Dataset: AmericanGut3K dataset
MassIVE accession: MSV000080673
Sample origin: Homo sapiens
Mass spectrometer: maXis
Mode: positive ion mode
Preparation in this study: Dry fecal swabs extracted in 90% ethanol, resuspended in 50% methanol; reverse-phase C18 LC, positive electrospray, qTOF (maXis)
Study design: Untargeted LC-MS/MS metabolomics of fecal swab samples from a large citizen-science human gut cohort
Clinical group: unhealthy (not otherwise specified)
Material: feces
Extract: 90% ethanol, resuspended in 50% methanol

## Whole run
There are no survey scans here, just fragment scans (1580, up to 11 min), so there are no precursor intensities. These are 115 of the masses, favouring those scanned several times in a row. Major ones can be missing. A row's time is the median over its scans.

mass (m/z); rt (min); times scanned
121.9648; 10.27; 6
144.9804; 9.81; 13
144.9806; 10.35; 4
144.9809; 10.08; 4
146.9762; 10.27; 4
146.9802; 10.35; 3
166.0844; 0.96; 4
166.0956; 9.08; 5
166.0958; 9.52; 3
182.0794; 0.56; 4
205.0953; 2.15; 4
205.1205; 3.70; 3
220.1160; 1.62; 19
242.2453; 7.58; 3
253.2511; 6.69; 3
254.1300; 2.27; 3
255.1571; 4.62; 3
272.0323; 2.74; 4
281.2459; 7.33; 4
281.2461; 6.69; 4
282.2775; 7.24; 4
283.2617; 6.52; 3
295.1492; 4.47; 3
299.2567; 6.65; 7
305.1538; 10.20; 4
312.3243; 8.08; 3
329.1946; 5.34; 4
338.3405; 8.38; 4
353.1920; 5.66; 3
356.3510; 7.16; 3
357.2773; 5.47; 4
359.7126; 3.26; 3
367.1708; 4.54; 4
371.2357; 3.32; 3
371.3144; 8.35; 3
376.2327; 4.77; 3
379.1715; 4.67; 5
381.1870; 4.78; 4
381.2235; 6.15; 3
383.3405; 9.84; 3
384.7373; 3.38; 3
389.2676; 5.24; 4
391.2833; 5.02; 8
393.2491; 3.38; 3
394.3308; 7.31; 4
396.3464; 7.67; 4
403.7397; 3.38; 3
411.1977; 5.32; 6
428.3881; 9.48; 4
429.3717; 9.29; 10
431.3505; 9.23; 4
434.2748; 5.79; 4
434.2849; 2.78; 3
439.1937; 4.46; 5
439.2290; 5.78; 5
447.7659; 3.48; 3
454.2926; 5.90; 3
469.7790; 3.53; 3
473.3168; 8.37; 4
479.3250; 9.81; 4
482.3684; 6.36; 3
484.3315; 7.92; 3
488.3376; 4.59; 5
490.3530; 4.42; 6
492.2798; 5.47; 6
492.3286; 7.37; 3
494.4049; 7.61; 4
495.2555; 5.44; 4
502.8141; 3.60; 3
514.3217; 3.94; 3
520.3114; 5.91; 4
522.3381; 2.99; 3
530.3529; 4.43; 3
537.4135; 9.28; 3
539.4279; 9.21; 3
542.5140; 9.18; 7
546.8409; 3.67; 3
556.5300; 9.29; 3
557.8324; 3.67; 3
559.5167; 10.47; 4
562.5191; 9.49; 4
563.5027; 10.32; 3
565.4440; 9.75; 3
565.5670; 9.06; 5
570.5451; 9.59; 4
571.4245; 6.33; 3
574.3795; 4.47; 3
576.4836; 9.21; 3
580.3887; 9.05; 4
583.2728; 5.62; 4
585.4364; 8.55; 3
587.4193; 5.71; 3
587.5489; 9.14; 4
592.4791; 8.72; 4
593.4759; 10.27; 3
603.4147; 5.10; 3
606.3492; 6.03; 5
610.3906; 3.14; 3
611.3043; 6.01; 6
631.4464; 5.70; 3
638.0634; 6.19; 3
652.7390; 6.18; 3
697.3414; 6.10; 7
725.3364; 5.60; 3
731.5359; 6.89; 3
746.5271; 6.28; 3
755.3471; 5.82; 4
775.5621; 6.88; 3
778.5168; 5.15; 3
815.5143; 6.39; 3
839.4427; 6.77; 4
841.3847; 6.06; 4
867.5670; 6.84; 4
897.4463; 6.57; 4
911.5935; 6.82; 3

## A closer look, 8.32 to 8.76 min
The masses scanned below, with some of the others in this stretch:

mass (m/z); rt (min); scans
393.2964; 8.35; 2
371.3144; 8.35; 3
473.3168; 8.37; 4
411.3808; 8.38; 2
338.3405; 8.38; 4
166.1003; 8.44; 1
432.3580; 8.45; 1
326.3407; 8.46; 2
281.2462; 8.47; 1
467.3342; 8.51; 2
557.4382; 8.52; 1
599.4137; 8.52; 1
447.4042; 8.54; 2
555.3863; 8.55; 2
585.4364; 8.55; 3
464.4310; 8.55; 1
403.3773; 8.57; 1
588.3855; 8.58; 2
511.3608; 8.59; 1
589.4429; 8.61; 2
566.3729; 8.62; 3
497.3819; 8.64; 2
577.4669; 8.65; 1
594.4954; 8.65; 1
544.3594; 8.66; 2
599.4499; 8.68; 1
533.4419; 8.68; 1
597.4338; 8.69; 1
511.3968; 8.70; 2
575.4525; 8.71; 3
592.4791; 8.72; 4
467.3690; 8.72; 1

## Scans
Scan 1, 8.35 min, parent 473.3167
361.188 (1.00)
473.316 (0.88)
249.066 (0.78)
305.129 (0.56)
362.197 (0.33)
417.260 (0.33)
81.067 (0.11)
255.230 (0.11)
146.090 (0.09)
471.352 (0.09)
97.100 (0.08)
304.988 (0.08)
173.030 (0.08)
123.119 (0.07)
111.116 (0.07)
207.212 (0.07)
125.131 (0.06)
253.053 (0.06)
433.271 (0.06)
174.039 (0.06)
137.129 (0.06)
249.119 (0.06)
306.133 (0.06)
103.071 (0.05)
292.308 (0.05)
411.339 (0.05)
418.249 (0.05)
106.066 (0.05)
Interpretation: Likely formula C29H45O3P ([M+H]+, ion C29H46O3P+). A better scan would help confirm this. (p = 0.88).
Chance of each structure for C29H45O3P [M+H]+: 0.22 CC(C)(C)c1ccc(OP(C)(=O)Oc2ccc(C(C)(C)C)cc2C(C)(C)C)c(C(C)(C)C)c1 | 0.12 bis(2,4-ditert-butylphenyl) methyl phosphite, COP(Oc1ccc(C(C)(C)C)cc1C(C)(C)C)Oc1ccc(C(C)(C)C)cc1C(C)(C)C | 0.10 Cc1cc(C(C)(C)C)c(OP(O)Oc2ccc(C(C)(C)C)cc2C(C)(C)C)c(C(C)(C)C)c1 | 0.56 not listed
Peak assignments: m/z 473.316 C29H46O3P+ (precursor) | m/z 361.188 C21H30O3P+ (C8H16 lost) | m/z 305.129 C17H22O3P+ (C12H24 lost) | m/z 125.131 C9H17+ | m/z 111.116 C8H15+ | m/z 97.100 C7H13+ | m/z 81.067 C6H9+

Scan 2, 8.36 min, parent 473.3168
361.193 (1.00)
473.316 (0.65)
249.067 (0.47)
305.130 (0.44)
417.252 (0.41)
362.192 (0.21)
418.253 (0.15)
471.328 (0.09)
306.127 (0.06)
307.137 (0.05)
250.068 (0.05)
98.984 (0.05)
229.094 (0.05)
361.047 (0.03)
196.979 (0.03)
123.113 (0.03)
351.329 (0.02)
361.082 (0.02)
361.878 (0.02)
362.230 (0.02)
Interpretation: Likely formula C29H45O3P ([M+H]+, ion C29H46O3P+). (p = 0.92).
Chance of each structure for C29H45O3P [M+H]+: 0.25 CC(C)(C)c1ccc(OP(C)(=O)Oc2ccc(C(C)(C)C)cc2C(C)(C)C)c(C(C)(C)C)c1 | 0.14 bis(2,4-ditert-butylphenyl) methyl phosphite, COP(Oc1ccc(C(C)(C)C)cc1C(C)(C)C)Oc1ccc(C(C)(C)C)cc1C(C)(C)C | 0.11 Cc1cc(C(C)(C)C)c(OP(O)Oc2ccc(C(C)(C)C)cc2C(C)(C)C)c(C(C)(C)C)c1 | 0.50 not listed
Peak assignments: m/z 473.316 C29H46O3P+ (precursor) | m/z 417.252 C25H38O3P+ (C4H8 lost) | m/z 361.193 C21H30O3P+ (C8H16 lost) | m/z 305.130 C17H22O3P+ (C12H24 lost) | m/z 229.094 C11H18O3P+

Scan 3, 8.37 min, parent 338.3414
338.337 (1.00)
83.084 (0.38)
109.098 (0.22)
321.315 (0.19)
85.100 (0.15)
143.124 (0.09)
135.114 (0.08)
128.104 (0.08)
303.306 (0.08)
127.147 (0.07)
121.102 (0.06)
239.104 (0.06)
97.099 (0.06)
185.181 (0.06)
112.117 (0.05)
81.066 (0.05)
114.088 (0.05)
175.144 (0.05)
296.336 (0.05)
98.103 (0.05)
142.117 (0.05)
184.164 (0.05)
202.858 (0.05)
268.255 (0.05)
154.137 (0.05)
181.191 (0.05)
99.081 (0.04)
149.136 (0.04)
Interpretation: Ion formula C22H44NO+; adduct and structure open. (p = 0.97).
Peak assignments: m/z 338.337 C22H44NO+ (precursor) | m/z 321.315 C22H41O+ (NH3 lost) | m/z 181.191 C13H25+ (C9H19NO lost) | m/z 135.114 C10H15+ | m/z 127.147 C9H19+ | m/z 109.098 C8H13+ | m/z 97.099 C7H13+ | m/z 85.100 C6H13+ | m/z 83.084 C6H11+

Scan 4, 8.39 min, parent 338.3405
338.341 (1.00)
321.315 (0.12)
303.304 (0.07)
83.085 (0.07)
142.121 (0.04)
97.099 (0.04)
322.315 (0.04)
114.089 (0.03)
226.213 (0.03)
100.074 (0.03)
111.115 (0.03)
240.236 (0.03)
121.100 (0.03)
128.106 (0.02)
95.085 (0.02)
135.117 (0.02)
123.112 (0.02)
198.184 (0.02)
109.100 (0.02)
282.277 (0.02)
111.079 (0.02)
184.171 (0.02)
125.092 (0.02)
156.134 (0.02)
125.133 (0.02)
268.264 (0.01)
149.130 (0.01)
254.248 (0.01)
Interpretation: FA 22:1 amide, C22H43NO, [M+H]+ (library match). Double-bond position and branching are not determined.
Peak assignments: m/z 338.341 C22H44NO+ (precursor) | m/z 321.315 C22H41O+ (NH3 lost) | m/z 303.304 C22H39+ (H2O + NH3 lost) | m/z 282.277 C18H36NO+ (C4H8 lost) | m/z 268.264 C17H34NO+ (C5H10 lost) | m/z 226.213 C14H28NO+ (C8H16 lost) | m/z 198.184 C12H24NO+ (C10H20 lost) | m/z 149.130 C11H17+ | m/z 142.121 C8H16NO+ (C14H28 lost) | m/z 128.106 C7H14NO+ | m/z 121.100 C9H13+ | m/z 114.089 C6H12NO+ | m/z 111.115 C8H15+ | m/z 111.079 C7H11O+ | m/z 109.100 C8H13+ | m/z 100.074 C5H10NO+ | m/z 97.099 C7H13+ | m/z 95.085 C7H11+ | m/z 83.085 C6H11+

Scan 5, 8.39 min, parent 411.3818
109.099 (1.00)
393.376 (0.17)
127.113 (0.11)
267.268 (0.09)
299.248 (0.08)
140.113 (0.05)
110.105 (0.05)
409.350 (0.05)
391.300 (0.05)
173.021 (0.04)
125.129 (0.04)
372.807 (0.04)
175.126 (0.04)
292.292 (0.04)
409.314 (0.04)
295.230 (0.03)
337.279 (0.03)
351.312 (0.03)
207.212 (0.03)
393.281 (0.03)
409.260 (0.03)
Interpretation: Ion formula C26H51O3+; adduct and structure open. A better scan would help confirm this. (p = 0.96).
Peak assignments: m/z 267.268 C18H35O+ (C8H16O2 lost) | m/z 109.099 C8H13+

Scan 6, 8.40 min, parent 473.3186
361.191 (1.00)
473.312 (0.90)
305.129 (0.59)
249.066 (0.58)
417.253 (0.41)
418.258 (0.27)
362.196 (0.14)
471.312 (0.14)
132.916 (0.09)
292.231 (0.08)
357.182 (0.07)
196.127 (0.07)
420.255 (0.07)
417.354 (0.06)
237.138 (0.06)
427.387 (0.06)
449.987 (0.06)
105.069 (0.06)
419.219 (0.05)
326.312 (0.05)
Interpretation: Likely formula C29H45O3P ([M+H]+, ion C29H46O3P+). (p = 0.91). Likely class: Benzene and substituted derivatives.
Chance of each structure for C29H45O3P [M+H]+: 0.25 CC(C)(C)c1ccc(OP(C)(=O)Oc2ccc(C(C)(C)C)cc2C(C)(C)C)c(C(C)(C)C)c1 | 0.14 bis(2,4-ditert-butylphenyl) methyl phosphite, COP(Oc1ccc(C(C)(C)C)cc1C(C)(C)C)Oc1ccc(C(C)(C)C)cc1C(C)(C)C | 0.11 Cc1cc(C(C)(C)C)c(OP(O)Oc2ccc(C(C)(C)C)cc2C(C)(C)C)c(C(C)(C)C)c1 | 0.50 not listed
Peak assignments: m/z 473.312 C29H46O3P+ (precursor) | m/z 417.253 C25H38O3P+ (C4H8 lost) | m/z 361.191 C21H30O3P+ (C8H16 lost) | m/z 305.129 C17H22O3P+ (C12H24 lost) | m/z 105.069 C8H9+

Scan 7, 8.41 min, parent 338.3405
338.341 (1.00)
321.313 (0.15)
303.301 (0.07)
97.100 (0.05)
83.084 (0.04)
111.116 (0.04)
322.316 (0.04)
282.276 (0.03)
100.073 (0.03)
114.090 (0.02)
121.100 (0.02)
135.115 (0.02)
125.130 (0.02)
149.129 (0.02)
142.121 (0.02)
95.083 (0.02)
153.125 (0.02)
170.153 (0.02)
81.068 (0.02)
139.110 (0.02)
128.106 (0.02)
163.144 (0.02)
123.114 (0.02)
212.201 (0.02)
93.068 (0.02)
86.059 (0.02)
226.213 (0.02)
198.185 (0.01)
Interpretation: Lipid FA 22:1 amide (C22H43NO, [M+H]+), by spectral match. Double-bond position and branching are not determined.
Peak assignments: m/z 338.341 C22H44NO+ (precursor) | m/z 321.313 C22H41O+ (NH3 lost) | m/z 282.276 C18H36NO+ (C4H8 lost) | m/z 226.213 C14H28NO+ (C8H16 lost) | m/z 212.201 C13H26NO+ (C9H18 lost) | m/z 198.185 C12H24NO+ (C10H20 lost) | m/z 170.153 C10H20NO+ (C12H24 lost) | m/z 153.125 C10H17O+ (C12H27N lost) | m/z 142.121 C8H16NO+ (C14H28 lost) | m/z 139.110 C9H15O+ (C13H29N lost) | m/z 135.115 C10H15+ | m/z 128.106 C7H14NO+ | m/z 125.130 C9H17+ | m/z 123.114 C9H15+ | m/z 121.100 C9H13+ | m/z 114.090 C6H12NO+ | m/z 111.116 C8H15+ | m/z 100.073 C5H10NO+ | m/z 97.100 C7H13+ | m/z 95.083 C7H11+ | m/z 93.068 C7H9+ | m/z 86.059 C4H8NO+ | m/z 83.084 C6H11+ | m/z 81.068 C6H9+

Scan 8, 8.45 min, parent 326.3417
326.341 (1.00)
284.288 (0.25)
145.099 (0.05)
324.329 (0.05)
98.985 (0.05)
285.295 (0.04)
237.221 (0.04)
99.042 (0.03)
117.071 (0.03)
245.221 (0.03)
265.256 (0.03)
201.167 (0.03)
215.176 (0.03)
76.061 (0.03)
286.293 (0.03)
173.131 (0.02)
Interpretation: Ion formula C21H44NO+; adduct and structure open. A better scan would help confirm this.

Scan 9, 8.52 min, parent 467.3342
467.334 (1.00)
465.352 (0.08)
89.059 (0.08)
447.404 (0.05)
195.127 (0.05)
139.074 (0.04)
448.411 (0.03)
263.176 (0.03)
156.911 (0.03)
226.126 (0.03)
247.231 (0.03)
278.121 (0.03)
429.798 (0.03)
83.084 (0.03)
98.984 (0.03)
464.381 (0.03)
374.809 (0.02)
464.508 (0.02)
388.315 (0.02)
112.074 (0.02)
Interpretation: Best ion formula, uncertain: C27H47O6+. A better scan would help confirm this.

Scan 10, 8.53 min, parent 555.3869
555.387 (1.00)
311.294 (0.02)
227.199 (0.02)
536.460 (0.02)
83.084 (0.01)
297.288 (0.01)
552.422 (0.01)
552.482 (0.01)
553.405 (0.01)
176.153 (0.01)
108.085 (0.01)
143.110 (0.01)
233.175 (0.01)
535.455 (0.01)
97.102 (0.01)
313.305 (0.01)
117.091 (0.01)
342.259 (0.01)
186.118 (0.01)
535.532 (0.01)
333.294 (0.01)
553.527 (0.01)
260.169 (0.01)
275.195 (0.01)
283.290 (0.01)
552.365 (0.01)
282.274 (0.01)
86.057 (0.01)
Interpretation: Ion formula C29H56NaO8+; adduct and structure open. Another ion of the same compound would help confirm this.

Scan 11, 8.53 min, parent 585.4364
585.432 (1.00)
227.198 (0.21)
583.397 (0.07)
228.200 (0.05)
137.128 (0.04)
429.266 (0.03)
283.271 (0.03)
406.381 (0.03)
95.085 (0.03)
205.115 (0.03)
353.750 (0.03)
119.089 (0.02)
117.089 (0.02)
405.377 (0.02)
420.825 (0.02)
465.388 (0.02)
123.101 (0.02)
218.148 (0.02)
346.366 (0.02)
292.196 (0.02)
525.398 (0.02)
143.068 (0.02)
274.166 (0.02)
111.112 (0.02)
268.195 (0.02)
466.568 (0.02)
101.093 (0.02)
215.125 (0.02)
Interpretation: Best ion formula, uncertain: C33H61O8+. A better scan would help confirm this.

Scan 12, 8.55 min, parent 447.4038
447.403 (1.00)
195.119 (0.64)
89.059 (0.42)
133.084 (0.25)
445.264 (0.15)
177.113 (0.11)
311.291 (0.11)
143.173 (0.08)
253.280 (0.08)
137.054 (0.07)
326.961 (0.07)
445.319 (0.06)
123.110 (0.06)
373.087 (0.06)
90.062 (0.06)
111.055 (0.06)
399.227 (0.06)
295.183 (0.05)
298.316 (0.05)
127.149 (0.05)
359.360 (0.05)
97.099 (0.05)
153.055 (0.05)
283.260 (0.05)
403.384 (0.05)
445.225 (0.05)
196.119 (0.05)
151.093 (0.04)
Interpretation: Tentatively 2-[2-[2-(2-octadecoxyethoxy)ethoxy]ethoxy]ethanol, CCCCCCCCCCCCCCCCCCOCCOCCOCCOCCO or a related isomer (C26H54O5, [M+H]+). A better scan would help confirm this. (p = 0.63).
Peak assignments: m/z 447.403 C26H55O5+ (precursor) | m/z 195.119 C8H19O5+ | m/z 151.093 C6H15O4+ | m/z 97.099 C7H13+

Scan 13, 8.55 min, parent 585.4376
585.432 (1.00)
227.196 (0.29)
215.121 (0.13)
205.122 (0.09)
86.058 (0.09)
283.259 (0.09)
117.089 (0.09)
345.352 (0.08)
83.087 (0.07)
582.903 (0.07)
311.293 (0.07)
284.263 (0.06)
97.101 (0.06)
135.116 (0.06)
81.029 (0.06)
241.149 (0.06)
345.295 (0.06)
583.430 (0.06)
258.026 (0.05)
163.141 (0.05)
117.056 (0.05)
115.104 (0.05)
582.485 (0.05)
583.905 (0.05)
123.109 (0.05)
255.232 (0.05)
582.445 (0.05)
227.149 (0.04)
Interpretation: Best ion formula, uncertain: C33H61O8+. A better scan would help confirm this.

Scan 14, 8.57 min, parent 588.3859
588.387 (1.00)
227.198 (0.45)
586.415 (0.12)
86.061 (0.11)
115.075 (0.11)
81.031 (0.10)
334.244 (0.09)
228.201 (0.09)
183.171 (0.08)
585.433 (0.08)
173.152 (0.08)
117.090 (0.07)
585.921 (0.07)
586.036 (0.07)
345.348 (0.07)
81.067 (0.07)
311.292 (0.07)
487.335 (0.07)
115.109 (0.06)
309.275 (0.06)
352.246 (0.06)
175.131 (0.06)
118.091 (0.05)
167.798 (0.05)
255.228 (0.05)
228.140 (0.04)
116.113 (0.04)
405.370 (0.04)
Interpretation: By mass alone: 86.061 C4H8NO+. Ranked ion formulas (unconfirmed): C34H54NO7+ 0.15.

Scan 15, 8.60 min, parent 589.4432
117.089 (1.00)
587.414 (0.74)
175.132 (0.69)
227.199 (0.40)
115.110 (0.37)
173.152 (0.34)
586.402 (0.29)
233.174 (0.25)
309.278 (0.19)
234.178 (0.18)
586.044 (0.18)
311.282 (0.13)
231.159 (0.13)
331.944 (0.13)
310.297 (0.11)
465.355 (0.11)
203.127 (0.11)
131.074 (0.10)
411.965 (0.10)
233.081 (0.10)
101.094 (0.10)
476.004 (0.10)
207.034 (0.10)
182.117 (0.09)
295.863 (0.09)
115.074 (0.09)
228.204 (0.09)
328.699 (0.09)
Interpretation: Best ion formula, uncertain: C36H61O6+. A better scan would help confirm this. (p = 0.77).
Peak assignments: m/z 465.355 C28H49O5+ (C8H12O lost) | m/z 309.278 C20H37O2+ | m/z 233.174 C12H25O4+ | m/z 233.081 C13H13O4+ | m/z 231.159 C12H23O4+ | m/z 227.199 C14H27O2+ | m/z 203.127 C10H19O4+ | m/z 175.132 C9H19O3+ | m/z 173.152 C10H21O2+ | m/z 117.089 C6H13O2+ | m/z 115.110 C7H15O+ | m/z 115.074 C6H11O2+ | m/z 101.094 C6H13O+

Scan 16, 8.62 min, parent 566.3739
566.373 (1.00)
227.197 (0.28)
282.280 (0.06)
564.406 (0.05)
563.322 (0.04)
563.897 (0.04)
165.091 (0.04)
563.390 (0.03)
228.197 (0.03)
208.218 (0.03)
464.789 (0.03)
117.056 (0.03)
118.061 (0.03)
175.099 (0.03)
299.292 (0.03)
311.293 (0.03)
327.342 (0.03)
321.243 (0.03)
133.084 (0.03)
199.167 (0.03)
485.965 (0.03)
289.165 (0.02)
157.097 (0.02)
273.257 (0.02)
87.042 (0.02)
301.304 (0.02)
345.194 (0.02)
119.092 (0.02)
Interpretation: Best ion formula, uncertain: C28H57NO8P+. A better scan would help confirm this. (p = 0.77).
Peak assignments: m/z 566.373 C28H57NO8P+ (precursor) | m/z 311.293 C20H39O2+ | m/z 301.304 C19H41O2+ | m/z 299.292 C19H39O2+ | m/z 282.280 C18H36NO+ | m/z 273.257 C20H33+ | m/z 227.197 C14H27O2+ | m/z 199.167 C12H23O2+ | m/z 165.091 C10H13O2+ | m/z 87.042 C4H7O2+

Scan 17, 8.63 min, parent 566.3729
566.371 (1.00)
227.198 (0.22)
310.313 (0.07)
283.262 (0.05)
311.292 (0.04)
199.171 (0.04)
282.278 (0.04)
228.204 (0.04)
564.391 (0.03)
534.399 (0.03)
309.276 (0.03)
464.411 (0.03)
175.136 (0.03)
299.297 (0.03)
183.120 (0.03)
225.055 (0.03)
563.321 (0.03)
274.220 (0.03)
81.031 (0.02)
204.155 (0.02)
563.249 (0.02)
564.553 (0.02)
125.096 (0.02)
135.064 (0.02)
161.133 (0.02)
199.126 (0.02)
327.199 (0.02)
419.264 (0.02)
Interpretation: Best ion formula, uncertain: C28H57NO8P+. A better scan would help confirm this.

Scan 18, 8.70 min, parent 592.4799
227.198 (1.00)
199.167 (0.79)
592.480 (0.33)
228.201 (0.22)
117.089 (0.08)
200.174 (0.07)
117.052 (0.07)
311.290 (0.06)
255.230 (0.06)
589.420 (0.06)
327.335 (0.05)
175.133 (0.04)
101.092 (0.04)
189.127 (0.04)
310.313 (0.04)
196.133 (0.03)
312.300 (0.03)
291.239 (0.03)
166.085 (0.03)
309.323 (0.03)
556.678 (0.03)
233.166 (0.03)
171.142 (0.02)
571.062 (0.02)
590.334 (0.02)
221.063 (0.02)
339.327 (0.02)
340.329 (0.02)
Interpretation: By mass alone: 117.052 C5H9O3+. Ranked ion formulas (unconfirmed): C38H62N3O2+ 0.49.

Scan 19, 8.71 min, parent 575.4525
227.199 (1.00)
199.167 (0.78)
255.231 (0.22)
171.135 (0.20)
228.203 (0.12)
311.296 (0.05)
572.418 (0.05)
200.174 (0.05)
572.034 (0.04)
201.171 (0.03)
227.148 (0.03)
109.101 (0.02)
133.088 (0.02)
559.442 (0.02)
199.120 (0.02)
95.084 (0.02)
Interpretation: Tentatively CCCCCCCCCCCC(=O)OCCOCCOCCOCCOCCOC(=O)CCCCCCCCC or a related isomer (C32H62O8, [M+H]+). (p = 0.70). Likely class: Glycerolipids.
Peak assignments: m/z 255.231 C16H31O2+ | m/z 227.199 C14H27O2+ | m/z 199.167 C12H23O2+ | m/z 171.135 C10H19O2+

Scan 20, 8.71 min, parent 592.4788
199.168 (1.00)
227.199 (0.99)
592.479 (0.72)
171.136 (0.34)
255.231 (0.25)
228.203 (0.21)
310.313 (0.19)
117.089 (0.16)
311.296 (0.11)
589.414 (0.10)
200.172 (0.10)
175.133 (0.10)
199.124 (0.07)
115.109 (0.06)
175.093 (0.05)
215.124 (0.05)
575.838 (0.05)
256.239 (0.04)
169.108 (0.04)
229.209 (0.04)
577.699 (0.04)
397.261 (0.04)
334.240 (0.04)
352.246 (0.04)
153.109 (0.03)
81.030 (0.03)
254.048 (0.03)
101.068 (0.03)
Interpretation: Comes out with scan 19, and together they fit one molecule, C32H62O8, as [M+H]+ there and [M+NH4]+ here. That would make the ion C32H66NO8+.
Peak assignments: m/z 592.479 C32H66NO8+ (precursor) | m/z 255.231 C16H31O2+ | m/z 227.199 C14H27O2+ | m/z 215.124 C11H19O4+ | m/z 199.168 C12H23O2+ | m/z 175.133 C9H19O3+ | m/z 175.093 C8H15O4+ | m/z 171.136 C10H19O2+ | m/z 117.089 C6H13O2+ | m/z 115.109 C7H15O+

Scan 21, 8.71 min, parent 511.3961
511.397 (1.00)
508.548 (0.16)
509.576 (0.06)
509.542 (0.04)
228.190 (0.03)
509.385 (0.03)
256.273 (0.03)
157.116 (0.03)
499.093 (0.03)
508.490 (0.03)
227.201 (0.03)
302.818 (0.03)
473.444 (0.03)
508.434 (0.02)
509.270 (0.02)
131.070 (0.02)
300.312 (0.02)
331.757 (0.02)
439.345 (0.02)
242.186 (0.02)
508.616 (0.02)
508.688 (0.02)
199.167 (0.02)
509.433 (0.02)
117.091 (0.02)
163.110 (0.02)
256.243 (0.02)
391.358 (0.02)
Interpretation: Best ion formula, uncertain: C28H56NaO6+. A better scan would help confirm this.

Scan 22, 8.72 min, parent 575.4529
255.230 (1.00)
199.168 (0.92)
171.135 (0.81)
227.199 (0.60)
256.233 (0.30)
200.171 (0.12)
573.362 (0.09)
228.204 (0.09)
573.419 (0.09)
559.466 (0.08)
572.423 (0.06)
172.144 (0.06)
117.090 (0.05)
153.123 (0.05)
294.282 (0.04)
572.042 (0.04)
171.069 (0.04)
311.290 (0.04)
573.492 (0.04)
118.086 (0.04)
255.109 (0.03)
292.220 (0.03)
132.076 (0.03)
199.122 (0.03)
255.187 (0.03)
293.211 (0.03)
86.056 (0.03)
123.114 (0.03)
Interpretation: Best ion formula, uncertain: C32H63O8+. (p = 0.64).
Chance of each structure for C32H62O8 [M+H]+: 0.16 CCCCCCCCCCCCCC(=O)OCCOCCOCCOCCOCCOC(=O)CCCCCCC (in silico) | 0.84 not listed
Peak assignments: m/z 255.230 C16H31O2+ | m/z 227.199 C14H27O2+ | m/z 199.168 C12H23O2+ | m/z 171.135 C10H19O2+ | m/z 117.090 C6H13O2+

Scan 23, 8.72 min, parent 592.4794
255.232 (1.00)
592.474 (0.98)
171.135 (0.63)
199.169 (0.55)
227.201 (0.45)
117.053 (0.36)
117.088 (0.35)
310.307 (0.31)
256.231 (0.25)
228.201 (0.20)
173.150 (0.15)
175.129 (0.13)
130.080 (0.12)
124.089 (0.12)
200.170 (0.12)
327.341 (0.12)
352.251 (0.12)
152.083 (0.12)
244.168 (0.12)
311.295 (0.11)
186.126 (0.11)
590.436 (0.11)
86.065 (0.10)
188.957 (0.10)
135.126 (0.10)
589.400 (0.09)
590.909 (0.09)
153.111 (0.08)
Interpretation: Elutes with scan 19, and the two masses fit one molecule, C32H62O8, as [M+H]+ there and [M+NH4]+ here. So this ion is probably C32H66NO8+.

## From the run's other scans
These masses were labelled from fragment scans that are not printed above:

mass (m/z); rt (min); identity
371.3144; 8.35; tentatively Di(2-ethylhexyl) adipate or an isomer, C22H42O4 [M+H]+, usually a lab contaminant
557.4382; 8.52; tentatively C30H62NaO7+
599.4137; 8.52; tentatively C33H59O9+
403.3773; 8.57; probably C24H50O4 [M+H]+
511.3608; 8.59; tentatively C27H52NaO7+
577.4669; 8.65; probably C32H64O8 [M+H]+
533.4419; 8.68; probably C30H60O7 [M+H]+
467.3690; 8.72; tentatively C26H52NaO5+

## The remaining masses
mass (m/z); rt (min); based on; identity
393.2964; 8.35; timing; probably [M+Na]+ of the molecule that gives 371.3144 (tentatively Di(2-ethylhexyl) adipate or an isomer), usually a lab contaminant
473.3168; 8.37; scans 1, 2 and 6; probably C29H45O3P [M+H]+
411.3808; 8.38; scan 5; probably C26H51O3+
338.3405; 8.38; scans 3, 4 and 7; putatively FA 22:1 amide, C22H43NO [M+H]+, usually a lab contaminant
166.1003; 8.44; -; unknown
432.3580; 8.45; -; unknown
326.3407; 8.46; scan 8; probably C21H44NO+
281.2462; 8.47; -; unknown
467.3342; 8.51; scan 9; tentatively C27H47O6+
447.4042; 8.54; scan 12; tentatively 2-[2-[2-(2-octadecoxyethoxy)ethoxy]ethoxy]ethanol or an isomer, C26H54O5 [M+H]+, usually a lab contaminant
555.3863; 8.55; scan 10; probably C29H56NaO8+
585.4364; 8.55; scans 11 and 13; tentatively C33H61O8+
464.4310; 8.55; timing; probably [M+NH4]+ of the molecule that gives 447.4042 (C26H54O5), usually a lab contaminant
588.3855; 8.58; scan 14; unknown
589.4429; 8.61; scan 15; tentatively C36H61O6+
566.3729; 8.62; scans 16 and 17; tentatively C28H57NO8P+
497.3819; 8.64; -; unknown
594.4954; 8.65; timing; probably [M+NH4]+ of the molecule that gives 577.4669 (C32H64O8)
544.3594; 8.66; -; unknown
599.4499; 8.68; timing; probably [M+Na]+ of the molecule that gives 577.4669 (C32H64O8)
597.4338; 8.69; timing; probably [M+Na]+ of the molecule that gives 575.4525 (C32H62O8), usually a lab contaminant
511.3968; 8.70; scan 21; tentatively C28H56NaO6+
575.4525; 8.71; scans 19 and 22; tentatively CCCCCCCCCCCC(=O)OCCOCCOCCOCCOCCOC(=O)CCCCCCCCC or an isomer, C32H62O8 [M+H]+, usually a lab contaminant
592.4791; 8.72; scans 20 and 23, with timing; probably [M+NH4]+ of the molecule that gives 575.4525 (C32H62O8), usually a lab contaminant

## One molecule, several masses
- At 8.35 min, 2 masses probably come from one molecule, tentatively Di(2-ethylhexyl) adipate or an isomer (C22H42O4), usually a lab contaminant: 371.3144 [M+H]+ and 393.2964 [M+Na]+.
- At 8.54 min, 2 masses probably come from one molecule, tentatively 2-[2-[2-(2-octadecoxyethoxy)ethoxy]ethoxy]ethanol or an isomer (C26H54O5), usually a lab contaminant: 447.4042 [M+H]+ and 464.4310 [M+NH4]+.
- At 8.65 min, 3 masses probably come from one molecule, C32H64O8: 577.4669 [M+H]+, 599.4499 [M+Na]+ and 594.4954 [M+NH4]+.
- At 8.71 min, 3 masses probably come from one molecule, tentatively CCCCCCCCCCCC(=O)OCCOCCOCCOCCOCCOC(=O)CCCCCCCCC or an isomer (C32H62O8), usually a lab contaminant: 575.4525 [M+H]+, 597.4338 [M+Na]+ and 592.4791 [M+NH4]+.